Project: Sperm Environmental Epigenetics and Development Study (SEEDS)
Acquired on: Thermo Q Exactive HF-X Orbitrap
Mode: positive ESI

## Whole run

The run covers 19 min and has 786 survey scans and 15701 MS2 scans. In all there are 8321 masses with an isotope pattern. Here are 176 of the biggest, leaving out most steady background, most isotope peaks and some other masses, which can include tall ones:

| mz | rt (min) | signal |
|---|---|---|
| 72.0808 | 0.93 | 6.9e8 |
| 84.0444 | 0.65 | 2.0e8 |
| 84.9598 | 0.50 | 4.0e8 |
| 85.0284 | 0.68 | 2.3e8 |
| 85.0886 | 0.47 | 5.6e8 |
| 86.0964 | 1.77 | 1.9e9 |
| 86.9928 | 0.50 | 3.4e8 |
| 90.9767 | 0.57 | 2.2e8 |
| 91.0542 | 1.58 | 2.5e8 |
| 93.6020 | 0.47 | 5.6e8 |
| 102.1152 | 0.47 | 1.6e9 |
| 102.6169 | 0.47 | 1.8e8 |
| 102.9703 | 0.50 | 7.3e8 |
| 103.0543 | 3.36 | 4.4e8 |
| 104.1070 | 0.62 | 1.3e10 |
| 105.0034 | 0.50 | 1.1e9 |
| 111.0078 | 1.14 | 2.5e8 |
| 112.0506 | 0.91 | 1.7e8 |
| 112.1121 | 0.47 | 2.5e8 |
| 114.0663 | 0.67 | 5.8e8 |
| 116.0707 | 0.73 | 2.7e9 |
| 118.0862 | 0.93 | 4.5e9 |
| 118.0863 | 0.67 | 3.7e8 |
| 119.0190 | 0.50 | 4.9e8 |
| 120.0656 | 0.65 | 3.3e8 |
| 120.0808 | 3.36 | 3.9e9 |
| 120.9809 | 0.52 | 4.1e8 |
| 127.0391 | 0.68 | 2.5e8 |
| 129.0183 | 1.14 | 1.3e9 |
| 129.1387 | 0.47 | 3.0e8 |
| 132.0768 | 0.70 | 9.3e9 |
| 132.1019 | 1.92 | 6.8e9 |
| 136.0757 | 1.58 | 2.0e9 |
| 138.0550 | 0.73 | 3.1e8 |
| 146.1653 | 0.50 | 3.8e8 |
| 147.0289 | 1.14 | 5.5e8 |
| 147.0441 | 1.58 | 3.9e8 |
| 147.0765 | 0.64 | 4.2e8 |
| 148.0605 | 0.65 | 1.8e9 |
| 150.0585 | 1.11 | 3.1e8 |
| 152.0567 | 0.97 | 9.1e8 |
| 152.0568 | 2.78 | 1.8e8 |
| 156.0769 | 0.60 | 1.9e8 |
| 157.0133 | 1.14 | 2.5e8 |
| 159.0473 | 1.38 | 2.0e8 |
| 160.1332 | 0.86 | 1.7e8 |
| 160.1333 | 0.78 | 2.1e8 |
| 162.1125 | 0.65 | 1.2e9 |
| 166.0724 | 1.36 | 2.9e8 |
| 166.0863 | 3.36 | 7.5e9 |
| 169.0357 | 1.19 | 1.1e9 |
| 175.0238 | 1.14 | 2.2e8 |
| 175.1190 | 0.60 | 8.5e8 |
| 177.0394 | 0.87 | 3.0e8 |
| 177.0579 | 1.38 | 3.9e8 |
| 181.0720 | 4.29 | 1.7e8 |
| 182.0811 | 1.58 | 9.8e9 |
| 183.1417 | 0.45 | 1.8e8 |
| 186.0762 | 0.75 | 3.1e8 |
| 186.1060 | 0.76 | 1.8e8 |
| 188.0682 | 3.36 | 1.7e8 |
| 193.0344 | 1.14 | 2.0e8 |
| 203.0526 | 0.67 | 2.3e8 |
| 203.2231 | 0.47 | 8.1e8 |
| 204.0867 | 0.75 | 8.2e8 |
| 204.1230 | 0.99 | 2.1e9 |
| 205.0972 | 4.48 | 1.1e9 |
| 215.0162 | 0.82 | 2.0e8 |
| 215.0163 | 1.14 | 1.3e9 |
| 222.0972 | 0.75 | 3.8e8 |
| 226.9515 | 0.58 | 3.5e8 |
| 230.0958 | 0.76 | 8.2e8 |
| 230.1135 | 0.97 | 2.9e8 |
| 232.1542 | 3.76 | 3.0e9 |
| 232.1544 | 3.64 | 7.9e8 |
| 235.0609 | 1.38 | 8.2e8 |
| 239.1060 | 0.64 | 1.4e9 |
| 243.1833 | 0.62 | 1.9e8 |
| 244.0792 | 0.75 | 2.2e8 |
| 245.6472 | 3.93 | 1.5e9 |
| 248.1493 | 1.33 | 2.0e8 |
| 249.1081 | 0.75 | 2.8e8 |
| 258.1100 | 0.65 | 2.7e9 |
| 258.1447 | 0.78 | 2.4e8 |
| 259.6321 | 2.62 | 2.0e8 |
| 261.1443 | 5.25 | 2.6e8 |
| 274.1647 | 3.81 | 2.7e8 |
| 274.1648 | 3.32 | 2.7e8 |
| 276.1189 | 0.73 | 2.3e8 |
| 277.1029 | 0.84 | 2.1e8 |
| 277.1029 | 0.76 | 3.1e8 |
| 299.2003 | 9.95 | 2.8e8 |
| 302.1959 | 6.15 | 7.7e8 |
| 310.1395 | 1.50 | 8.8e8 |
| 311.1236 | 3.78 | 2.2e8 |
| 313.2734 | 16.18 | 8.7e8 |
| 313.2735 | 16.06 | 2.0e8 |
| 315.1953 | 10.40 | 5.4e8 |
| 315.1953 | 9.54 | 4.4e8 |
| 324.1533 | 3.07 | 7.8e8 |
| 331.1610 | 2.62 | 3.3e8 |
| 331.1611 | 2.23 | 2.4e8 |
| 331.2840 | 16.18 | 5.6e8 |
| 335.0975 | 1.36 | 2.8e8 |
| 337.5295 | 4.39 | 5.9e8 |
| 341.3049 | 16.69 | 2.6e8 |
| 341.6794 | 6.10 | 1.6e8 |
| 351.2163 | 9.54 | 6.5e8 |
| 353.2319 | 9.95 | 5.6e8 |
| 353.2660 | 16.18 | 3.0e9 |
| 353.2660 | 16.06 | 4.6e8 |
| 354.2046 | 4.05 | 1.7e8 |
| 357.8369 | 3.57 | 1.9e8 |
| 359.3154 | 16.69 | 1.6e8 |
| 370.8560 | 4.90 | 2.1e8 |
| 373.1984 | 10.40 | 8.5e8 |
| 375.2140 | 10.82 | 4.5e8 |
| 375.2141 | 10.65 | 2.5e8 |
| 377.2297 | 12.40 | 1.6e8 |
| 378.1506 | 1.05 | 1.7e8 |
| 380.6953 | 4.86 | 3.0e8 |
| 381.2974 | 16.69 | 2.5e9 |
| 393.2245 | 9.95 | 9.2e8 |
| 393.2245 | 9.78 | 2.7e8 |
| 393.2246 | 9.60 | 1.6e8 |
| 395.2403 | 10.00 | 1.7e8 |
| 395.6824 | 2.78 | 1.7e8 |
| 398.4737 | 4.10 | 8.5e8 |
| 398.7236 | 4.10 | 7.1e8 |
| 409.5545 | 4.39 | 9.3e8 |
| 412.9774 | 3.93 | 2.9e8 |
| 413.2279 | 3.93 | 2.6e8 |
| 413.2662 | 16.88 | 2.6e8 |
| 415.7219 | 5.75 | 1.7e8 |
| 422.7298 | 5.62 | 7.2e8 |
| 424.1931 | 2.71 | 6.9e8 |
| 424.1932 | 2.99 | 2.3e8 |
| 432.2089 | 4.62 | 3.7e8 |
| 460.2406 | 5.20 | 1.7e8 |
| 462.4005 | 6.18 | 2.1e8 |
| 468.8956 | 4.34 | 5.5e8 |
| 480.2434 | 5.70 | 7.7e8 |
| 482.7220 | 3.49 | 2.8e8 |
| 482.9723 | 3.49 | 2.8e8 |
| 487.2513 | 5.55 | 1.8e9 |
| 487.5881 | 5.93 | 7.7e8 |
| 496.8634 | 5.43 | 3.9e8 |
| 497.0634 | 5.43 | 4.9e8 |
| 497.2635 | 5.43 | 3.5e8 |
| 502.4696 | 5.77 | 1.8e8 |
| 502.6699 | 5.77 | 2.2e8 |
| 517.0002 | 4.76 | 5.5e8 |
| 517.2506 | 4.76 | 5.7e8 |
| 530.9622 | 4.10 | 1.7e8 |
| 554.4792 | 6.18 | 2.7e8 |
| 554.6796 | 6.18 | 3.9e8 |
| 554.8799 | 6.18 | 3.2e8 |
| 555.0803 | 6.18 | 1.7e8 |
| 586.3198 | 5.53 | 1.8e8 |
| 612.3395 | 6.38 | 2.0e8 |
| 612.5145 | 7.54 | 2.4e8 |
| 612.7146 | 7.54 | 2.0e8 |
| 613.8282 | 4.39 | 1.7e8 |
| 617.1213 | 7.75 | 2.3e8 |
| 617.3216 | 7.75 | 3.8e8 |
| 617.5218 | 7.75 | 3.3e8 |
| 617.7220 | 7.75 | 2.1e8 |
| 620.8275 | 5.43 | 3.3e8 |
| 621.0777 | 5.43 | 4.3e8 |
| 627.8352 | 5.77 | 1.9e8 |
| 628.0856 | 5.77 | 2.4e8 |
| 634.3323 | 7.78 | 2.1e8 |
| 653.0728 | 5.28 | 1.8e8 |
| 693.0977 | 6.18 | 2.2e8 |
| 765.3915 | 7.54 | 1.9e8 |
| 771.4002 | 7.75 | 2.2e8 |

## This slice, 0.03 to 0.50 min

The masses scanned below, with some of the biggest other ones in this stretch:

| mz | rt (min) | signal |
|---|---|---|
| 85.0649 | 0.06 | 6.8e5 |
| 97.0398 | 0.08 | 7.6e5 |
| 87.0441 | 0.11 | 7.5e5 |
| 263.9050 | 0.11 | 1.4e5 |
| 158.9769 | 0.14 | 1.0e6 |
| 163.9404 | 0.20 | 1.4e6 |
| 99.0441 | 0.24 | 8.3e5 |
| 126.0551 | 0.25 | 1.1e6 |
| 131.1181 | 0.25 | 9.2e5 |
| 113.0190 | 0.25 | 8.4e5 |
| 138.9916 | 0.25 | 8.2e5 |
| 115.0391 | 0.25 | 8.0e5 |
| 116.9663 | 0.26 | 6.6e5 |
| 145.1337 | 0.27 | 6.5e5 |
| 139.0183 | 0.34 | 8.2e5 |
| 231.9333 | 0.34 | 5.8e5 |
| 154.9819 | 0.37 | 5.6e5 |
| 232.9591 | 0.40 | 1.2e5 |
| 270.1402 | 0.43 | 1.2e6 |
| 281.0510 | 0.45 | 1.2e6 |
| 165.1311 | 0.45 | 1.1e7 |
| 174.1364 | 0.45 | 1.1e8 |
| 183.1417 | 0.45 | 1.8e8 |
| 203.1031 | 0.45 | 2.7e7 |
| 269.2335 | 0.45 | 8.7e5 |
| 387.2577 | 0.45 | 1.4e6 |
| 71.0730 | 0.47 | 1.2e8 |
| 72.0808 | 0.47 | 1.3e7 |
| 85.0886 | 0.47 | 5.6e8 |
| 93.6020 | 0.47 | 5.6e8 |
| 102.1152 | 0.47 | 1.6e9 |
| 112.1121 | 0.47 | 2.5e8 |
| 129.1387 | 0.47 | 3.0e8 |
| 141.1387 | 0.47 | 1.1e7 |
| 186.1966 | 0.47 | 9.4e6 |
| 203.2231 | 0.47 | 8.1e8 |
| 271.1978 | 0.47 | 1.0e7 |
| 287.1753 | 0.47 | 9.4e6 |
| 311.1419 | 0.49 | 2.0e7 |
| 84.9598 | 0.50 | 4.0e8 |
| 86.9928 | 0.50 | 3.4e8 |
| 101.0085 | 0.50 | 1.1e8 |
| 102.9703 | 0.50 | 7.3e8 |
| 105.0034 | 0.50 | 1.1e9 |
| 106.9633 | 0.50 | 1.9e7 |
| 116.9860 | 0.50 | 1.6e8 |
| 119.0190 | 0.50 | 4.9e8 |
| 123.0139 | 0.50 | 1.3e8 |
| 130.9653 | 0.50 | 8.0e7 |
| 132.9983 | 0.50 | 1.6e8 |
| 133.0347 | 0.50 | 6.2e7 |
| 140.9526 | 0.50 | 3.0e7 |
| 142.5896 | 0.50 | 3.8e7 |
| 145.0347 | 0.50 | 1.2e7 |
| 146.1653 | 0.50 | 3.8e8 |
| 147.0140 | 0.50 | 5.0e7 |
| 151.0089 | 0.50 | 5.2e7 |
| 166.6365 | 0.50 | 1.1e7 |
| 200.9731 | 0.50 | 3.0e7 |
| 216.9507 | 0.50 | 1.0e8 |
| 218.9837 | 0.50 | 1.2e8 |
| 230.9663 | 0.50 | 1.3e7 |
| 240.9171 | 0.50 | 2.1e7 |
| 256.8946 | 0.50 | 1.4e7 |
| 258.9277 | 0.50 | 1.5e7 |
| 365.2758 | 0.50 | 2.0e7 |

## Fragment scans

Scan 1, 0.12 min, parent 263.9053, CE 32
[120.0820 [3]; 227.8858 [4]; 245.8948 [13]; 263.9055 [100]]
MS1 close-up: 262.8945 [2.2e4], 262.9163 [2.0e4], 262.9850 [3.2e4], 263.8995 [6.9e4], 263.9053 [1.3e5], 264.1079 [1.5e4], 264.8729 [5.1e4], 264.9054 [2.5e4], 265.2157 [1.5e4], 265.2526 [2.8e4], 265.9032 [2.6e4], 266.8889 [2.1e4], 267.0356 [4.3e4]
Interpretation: Reads as inorganic or metal-containing ion. This scan alone may not settle the call. Estimated probability 0.78.

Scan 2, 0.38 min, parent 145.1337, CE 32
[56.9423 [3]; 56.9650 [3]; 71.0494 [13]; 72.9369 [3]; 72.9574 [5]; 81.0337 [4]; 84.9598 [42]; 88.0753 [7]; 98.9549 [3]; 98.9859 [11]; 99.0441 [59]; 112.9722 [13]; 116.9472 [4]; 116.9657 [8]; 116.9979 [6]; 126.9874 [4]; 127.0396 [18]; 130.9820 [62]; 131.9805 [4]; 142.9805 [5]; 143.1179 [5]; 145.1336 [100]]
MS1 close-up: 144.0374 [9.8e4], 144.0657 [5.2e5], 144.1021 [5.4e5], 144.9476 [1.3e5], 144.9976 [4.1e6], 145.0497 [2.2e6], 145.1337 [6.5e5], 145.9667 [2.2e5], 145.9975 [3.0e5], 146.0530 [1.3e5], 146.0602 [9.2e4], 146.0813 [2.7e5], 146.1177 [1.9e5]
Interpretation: Ion formula probably C7H17N2O+. Some main peaks are unassigned, so the spectrum may be mixed. The spectrum may be mixed.

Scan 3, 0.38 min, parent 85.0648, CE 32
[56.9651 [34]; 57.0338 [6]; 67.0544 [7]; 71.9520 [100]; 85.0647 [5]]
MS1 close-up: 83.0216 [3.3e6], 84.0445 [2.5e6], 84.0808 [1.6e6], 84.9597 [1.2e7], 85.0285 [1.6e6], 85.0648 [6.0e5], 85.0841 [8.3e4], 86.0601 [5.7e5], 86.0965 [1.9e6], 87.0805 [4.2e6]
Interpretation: Ion formula probably C5H9O+. This spectrum alone may not be enough to confirm it. The spectrum may be mixed.

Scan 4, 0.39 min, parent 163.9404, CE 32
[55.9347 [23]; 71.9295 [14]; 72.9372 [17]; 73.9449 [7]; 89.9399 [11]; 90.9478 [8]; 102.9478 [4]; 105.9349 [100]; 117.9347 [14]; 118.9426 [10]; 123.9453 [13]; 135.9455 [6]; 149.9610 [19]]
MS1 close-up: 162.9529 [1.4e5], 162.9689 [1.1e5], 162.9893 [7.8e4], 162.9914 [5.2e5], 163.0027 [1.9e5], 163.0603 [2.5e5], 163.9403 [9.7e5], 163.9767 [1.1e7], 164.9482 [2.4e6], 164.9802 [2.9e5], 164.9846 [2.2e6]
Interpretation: Reads as inorganic or metal-containing ion. Estimated probability 0.80. The spectrum may be mixed.

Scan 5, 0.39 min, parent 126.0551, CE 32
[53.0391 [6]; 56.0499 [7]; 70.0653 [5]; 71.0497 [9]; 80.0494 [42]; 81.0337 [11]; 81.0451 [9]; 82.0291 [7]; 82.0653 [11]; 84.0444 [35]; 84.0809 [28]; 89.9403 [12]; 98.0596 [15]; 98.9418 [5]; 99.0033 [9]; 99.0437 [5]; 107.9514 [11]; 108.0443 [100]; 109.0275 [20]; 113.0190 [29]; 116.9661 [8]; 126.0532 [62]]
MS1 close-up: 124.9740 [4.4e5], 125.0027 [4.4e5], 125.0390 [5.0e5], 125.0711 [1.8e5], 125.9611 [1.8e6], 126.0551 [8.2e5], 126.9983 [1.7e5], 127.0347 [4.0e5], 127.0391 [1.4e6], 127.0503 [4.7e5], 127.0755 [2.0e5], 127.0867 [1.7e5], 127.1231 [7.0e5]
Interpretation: Neutral losses: H2O to 108.0443, C2H2O to 84.0444, CH2O2 to 80.0494. Fragments with one fitting formula: 108.0443 C6H6NO+, 84.0444 C4H6NO+, 82.0653 C5H8N+, 82.0291 C4H4NO+, 81.0451 C4H5N2+, 81.0337 C5H5O+, 80.0494 C5H6N+, 71.0497 C4H7O+, 70.0653 C4H8N+, 56.0499 C3H6N+, 53.0391 C4H5+. Often a marker: 84.0444 (glutamate or glutamine fragment); isomers are possible. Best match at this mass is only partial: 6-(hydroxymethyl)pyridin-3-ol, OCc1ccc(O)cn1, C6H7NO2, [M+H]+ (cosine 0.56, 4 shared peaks). The spectrum may be mixed.

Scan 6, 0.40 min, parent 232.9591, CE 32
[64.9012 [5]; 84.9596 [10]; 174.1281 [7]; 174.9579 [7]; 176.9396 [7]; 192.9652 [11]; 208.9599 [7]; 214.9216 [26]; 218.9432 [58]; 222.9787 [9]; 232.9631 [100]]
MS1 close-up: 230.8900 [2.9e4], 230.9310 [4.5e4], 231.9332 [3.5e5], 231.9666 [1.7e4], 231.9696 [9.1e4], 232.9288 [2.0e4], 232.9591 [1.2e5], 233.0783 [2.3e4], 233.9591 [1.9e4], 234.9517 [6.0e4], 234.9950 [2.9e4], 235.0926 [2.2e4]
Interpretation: Reads as inorganic or metal-containing ion. Estimated probability 0.80.

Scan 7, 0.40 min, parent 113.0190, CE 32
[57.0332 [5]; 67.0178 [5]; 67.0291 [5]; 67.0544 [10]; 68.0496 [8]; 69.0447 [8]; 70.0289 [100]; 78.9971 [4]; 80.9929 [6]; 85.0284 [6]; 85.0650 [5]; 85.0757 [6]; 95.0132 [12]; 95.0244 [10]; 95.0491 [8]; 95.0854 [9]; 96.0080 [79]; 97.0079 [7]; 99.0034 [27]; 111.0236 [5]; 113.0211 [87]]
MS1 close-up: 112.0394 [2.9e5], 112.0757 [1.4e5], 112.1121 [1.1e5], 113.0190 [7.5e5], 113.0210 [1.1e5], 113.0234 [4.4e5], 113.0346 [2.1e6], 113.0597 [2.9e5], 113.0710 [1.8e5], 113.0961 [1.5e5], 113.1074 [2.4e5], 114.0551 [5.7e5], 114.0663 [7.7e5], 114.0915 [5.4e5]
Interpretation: Unknown. The spectrum may be mixed.

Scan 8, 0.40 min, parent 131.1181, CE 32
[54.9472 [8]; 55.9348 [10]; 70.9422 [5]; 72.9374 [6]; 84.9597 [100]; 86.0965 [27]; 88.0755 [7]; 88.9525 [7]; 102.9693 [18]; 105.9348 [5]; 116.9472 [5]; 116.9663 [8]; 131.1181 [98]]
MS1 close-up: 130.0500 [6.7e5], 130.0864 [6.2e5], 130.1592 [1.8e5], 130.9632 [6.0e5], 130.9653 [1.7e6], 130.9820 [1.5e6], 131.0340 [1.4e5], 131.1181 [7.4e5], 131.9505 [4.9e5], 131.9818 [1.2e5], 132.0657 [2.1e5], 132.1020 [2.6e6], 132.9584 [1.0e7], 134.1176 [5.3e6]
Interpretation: Reads as inorganic or metal-containing ion. Estimated probability 0.80. The spectrum may be mixed.

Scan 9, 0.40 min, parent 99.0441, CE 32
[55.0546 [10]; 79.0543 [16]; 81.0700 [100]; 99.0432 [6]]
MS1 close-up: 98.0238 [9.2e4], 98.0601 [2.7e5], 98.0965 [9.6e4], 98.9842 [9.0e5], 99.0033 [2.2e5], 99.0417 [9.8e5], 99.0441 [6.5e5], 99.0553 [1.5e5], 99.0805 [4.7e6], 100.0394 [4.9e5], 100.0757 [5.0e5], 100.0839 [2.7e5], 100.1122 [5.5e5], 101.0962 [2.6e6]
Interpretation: C5H7O2+; most likely C5H6O2 as [M+H]+. No structure assigned. Some main peaks are unassigned, so the spectrum may be mixed. The spectrum may be mixed.

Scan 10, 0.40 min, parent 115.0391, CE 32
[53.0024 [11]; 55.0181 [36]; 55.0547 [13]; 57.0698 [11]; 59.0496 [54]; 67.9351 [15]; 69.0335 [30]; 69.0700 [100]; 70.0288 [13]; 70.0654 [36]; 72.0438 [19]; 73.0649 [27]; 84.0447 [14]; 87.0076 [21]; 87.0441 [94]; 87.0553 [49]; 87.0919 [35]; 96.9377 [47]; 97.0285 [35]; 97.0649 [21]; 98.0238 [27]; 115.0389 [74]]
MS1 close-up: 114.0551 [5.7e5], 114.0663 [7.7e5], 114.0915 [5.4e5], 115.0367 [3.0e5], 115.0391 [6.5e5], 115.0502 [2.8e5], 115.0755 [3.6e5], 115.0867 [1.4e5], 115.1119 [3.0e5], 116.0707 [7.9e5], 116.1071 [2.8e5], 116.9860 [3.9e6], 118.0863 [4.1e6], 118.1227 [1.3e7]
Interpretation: Neutral losses: H2O to 97.0285, CO to 87.0441, C2H4O2 to 55.0181. Fragments with one fitting formula: 97.0285 C5H5O2+, 87.0441 C4H7O2+, 87.0076 C3H3O3+, 70.0288 C3H4NO+, 69.0335 C4H5O+, 59.0496 C3H7O+, 55.0547 C4H7+, 55.0181 C3H3O+. The spectrum may be mixed.

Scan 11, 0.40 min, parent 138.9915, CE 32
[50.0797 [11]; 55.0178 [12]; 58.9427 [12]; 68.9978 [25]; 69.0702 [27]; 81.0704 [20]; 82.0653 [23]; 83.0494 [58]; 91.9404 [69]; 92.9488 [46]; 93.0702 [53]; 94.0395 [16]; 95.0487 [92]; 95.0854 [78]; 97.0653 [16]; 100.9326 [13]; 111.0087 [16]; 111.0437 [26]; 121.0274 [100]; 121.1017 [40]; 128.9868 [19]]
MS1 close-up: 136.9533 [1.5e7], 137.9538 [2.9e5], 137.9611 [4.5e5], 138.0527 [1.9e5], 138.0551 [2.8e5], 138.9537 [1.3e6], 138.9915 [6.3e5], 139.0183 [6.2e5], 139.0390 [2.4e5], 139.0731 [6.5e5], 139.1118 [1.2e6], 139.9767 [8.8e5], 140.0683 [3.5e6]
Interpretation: Neutral losses: C2H6O to 92.9488. The spectrum may be mixed.

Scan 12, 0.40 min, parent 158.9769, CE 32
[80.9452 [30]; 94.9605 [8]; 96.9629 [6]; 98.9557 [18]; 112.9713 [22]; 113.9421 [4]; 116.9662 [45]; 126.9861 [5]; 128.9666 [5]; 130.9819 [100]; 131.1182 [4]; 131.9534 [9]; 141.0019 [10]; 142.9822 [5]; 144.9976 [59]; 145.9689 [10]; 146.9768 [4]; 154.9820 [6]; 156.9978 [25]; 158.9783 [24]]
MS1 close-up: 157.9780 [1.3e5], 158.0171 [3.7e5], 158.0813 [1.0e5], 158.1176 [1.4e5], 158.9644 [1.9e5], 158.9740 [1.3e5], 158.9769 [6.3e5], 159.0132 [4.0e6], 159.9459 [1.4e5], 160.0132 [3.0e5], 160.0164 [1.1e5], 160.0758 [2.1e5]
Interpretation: Reads as inorganic or metal-containing ion. Estimated probability 0.80. The spectrum may be mixed.

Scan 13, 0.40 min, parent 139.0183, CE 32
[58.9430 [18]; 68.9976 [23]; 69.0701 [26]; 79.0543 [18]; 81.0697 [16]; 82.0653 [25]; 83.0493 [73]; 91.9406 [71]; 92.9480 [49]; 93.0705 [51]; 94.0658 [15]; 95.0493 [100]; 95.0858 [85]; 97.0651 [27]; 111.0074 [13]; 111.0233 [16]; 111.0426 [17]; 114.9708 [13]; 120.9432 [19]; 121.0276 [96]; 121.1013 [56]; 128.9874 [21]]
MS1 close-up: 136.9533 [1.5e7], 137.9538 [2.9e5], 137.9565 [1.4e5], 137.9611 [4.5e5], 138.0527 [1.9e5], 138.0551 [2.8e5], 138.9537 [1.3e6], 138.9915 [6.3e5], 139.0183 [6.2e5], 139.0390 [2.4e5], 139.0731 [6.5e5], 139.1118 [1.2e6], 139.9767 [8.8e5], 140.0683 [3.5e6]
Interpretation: Unknown. The spectrum may be mixed.

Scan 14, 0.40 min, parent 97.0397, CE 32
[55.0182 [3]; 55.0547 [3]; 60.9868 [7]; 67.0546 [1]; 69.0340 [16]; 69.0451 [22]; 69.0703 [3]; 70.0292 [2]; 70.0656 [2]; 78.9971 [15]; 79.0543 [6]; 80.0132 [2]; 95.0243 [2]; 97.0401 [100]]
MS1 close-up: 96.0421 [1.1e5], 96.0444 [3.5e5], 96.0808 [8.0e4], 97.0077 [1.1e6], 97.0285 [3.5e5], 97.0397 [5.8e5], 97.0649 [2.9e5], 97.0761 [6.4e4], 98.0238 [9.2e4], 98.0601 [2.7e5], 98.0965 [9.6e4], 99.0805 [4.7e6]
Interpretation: C4H5N2O+; most likely C4H4N2O as [M+H]+. No structure assigned. The spectrum may be mixed.

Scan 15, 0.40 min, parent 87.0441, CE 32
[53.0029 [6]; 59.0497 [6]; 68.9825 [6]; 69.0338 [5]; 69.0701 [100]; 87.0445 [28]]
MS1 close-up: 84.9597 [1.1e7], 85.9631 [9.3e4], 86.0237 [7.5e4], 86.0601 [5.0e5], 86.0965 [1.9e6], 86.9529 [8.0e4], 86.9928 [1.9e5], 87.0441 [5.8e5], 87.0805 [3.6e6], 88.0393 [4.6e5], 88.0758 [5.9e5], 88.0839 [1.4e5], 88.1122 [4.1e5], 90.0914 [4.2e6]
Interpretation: Composition C4H7O2+; not identified further. May be an in-source fragment. Some main peaks are unassigned, so the spectrum may be mixed. The spectrum may be mixed.

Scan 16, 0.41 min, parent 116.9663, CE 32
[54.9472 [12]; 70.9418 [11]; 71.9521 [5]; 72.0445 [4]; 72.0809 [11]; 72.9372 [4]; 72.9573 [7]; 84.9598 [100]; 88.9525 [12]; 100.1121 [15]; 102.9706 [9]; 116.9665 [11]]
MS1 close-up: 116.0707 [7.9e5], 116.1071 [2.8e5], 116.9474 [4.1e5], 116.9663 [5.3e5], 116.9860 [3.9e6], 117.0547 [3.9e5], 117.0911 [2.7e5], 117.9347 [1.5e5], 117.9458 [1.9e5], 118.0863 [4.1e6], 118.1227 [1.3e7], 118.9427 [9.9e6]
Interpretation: Reads as inorganic or metal-containing ion. Estimated probability 0.80. The spectrum may be mixed.

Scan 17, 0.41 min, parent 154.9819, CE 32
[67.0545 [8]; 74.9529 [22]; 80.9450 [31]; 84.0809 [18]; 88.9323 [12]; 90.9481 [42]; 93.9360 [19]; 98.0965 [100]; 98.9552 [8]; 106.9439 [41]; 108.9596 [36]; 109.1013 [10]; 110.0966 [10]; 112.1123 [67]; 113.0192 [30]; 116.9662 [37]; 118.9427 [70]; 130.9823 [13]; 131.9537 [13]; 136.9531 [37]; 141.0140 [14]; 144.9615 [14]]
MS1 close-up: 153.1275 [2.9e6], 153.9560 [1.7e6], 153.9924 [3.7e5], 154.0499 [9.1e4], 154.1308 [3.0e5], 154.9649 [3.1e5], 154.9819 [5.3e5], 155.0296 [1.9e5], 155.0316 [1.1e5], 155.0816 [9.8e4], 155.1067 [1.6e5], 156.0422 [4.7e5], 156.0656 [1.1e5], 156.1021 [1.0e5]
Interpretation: Reads as inorganic or metal-containing ion. Estimated probability 0.80. The spectrum may be mixed.

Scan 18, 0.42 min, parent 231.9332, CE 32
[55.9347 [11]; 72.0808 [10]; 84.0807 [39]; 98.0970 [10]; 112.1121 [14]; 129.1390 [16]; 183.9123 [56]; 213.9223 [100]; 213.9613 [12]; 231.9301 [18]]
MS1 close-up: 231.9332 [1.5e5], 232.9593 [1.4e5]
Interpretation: Reads as inorganic or metal-containing ion. This scan alone may not settle the call. Estimated probability 0.78.

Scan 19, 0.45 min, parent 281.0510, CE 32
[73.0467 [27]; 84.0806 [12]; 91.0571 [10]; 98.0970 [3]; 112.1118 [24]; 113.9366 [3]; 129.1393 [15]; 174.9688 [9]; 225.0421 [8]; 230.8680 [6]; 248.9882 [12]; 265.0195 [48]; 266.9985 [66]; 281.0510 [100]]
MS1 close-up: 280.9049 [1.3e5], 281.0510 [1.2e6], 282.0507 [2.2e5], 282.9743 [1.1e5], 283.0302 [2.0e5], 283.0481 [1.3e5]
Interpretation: Reads as siloxane background ion. Estimated probability 0.95.

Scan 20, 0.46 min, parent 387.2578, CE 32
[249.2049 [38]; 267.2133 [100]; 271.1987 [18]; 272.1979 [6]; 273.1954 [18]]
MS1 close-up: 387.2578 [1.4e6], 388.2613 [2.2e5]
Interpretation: Composition C16H36N4NaO5+; not identified further. This ion alone may not settle the call.

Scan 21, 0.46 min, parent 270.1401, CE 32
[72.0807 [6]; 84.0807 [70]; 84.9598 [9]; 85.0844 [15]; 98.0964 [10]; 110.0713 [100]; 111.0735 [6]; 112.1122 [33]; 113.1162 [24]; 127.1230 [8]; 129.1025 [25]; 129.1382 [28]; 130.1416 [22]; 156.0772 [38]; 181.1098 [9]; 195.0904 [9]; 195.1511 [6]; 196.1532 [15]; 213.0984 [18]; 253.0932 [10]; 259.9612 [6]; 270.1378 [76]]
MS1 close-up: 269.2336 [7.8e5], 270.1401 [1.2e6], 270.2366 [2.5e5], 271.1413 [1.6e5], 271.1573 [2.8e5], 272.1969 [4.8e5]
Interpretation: Fragments with one fitting formula: 129.1382 C7H17N2+, 129.1025 C6H13N2O+, 127.1230 C7H15N2+, 110.0713 C5H8N3+. Often a marker: 110.0713 (histidine immonium); isomers are possible.

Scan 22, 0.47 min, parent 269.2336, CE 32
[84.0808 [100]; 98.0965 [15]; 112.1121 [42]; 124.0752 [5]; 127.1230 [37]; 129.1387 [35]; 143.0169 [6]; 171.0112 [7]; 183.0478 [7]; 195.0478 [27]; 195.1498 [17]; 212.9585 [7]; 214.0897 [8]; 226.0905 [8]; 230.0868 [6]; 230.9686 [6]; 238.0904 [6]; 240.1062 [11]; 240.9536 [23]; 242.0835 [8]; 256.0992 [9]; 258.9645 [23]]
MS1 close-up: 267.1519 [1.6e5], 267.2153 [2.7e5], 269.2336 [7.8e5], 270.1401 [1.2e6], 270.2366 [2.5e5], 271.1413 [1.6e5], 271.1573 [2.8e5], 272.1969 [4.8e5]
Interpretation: Ion formula probably C14H29N4O+. Estimated probability 0.57.
Annotated peaks: 84.0808 C5H10N+; 98.0965 C6H12N+; 112.1121 C7H14N+; 124.0752 C7H10NO+; 127.1230 C7H15N2+; 129.1387 C7H17N2+; 195.1498 C11H19N2O+ loss of C3H10N2

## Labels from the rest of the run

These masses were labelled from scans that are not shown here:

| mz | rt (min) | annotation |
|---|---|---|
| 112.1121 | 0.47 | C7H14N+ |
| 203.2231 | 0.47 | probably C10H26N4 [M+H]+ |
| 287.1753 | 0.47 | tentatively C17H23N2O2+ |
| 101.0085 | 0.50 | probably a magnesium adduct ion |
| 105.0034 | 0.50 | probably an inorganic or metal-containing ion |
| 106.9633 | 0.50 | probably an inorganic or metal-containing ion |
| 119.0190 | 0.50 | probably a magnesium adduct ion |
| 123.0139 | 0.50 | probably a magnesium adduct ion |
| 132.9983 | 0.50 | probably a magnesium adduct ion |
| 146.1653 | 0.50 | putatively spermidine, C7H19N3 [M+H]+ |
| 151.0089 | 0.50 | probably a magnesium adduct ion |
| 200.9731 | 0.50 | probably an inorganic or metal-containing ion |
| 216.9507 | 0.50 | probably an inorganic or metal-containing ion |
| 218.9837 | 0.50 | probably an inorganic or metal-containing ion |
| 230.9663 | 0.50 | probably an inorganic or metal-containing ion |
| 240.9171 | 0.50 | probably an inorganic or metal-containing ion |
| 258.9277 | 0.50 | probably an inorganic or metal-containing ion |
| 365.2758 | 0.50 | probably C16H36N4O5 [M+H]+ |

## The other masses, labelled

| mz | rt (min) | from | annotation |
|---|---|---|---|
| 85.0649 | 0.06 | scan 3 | tentatively C5H9O+ (the spectrum may be mixed) |
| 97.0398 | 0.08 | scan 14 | probably C4H4N2O [M+H]+ (the spectrum may be mixed) |
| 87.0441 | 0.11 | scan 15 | probably C4H7O2+ (the spectrum may be mixed) |
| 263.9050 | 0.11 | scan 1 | probably an inorganic or metal-containing ion |
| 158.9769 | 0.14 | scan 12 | probably an inorganic or metal-containing ion |
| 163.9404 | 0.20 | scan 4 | probably an inorganic or metal-containing ion |
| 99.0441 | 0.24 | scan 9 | probably C5H6O2 [M+H]+ (the spectrum may be mixed) |
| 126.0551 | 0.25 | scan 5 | unknown |
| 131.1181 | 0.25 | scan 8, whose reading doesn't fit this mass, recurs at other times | unknown (perhaps background, or a peak's tail) |
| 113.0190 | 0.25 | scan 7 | unknown |
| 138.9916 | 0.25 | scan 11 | unknown |
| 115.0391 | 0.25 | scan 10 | unknown |
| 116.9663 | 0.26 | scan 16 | probably an inorganic or metal-containing ion |
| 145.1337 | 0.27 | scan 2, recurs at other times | tentatively C7H17N2O+ (the spectrum may be mixed) (perhaps background, or a peak's tail) |
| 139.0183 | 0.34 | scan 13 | unknown |
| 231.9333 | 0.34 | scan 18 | probably an inorganic or metal-containing ion |
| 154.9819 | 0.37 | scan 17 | probably an inorganic or metal-containing ion |
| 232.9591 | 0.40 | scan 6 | probably an inorganic or metal-containing ion |
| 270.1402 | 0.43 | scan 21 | unknown |
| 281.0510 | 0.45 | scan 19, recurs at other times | probably a siloxane background ion (perhaps background, or a peak's tail) |
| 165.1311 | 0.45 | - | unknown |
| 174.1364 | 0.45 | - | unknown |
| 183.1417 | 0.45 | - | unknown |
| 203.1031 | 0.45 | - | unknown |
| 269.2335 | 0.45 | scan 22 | tentatively C14H29N4O+ |
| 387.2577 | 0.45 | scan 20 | probably C16H36N4NaO5+ |
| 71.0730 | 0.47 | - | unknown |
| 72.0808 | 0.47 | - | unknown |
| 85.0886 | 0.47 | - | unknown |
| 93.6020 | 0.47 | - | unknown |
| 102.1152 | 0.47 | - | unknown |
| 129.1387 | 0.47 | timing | probably [M+H-NH3]+ of the molecule that gives 146.1653 (putatively spermidine) |
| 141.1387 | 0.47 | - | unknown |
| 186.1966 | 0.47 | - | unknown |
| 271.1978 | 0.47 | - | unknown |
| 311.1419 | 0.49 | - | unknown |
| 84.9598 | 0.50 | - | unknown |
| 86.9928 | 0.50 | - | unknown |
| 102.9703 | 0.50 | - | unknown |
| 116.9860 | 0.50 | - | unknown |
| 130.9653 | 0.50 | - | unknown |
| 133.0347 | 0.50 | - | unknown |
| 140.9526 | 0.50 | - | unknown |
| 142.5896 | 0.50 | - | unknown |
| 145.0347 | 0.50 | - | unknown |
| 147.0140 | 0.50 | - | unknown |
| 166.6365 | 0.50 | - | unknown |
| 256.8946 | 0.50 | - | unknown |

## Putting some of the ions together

- At 0.50 min, 2 masses probably come from one molecule, putatively spermidine (C7H19N3): 146.1653 [M+H]+ and 129.1387 [M+H-NH3]+.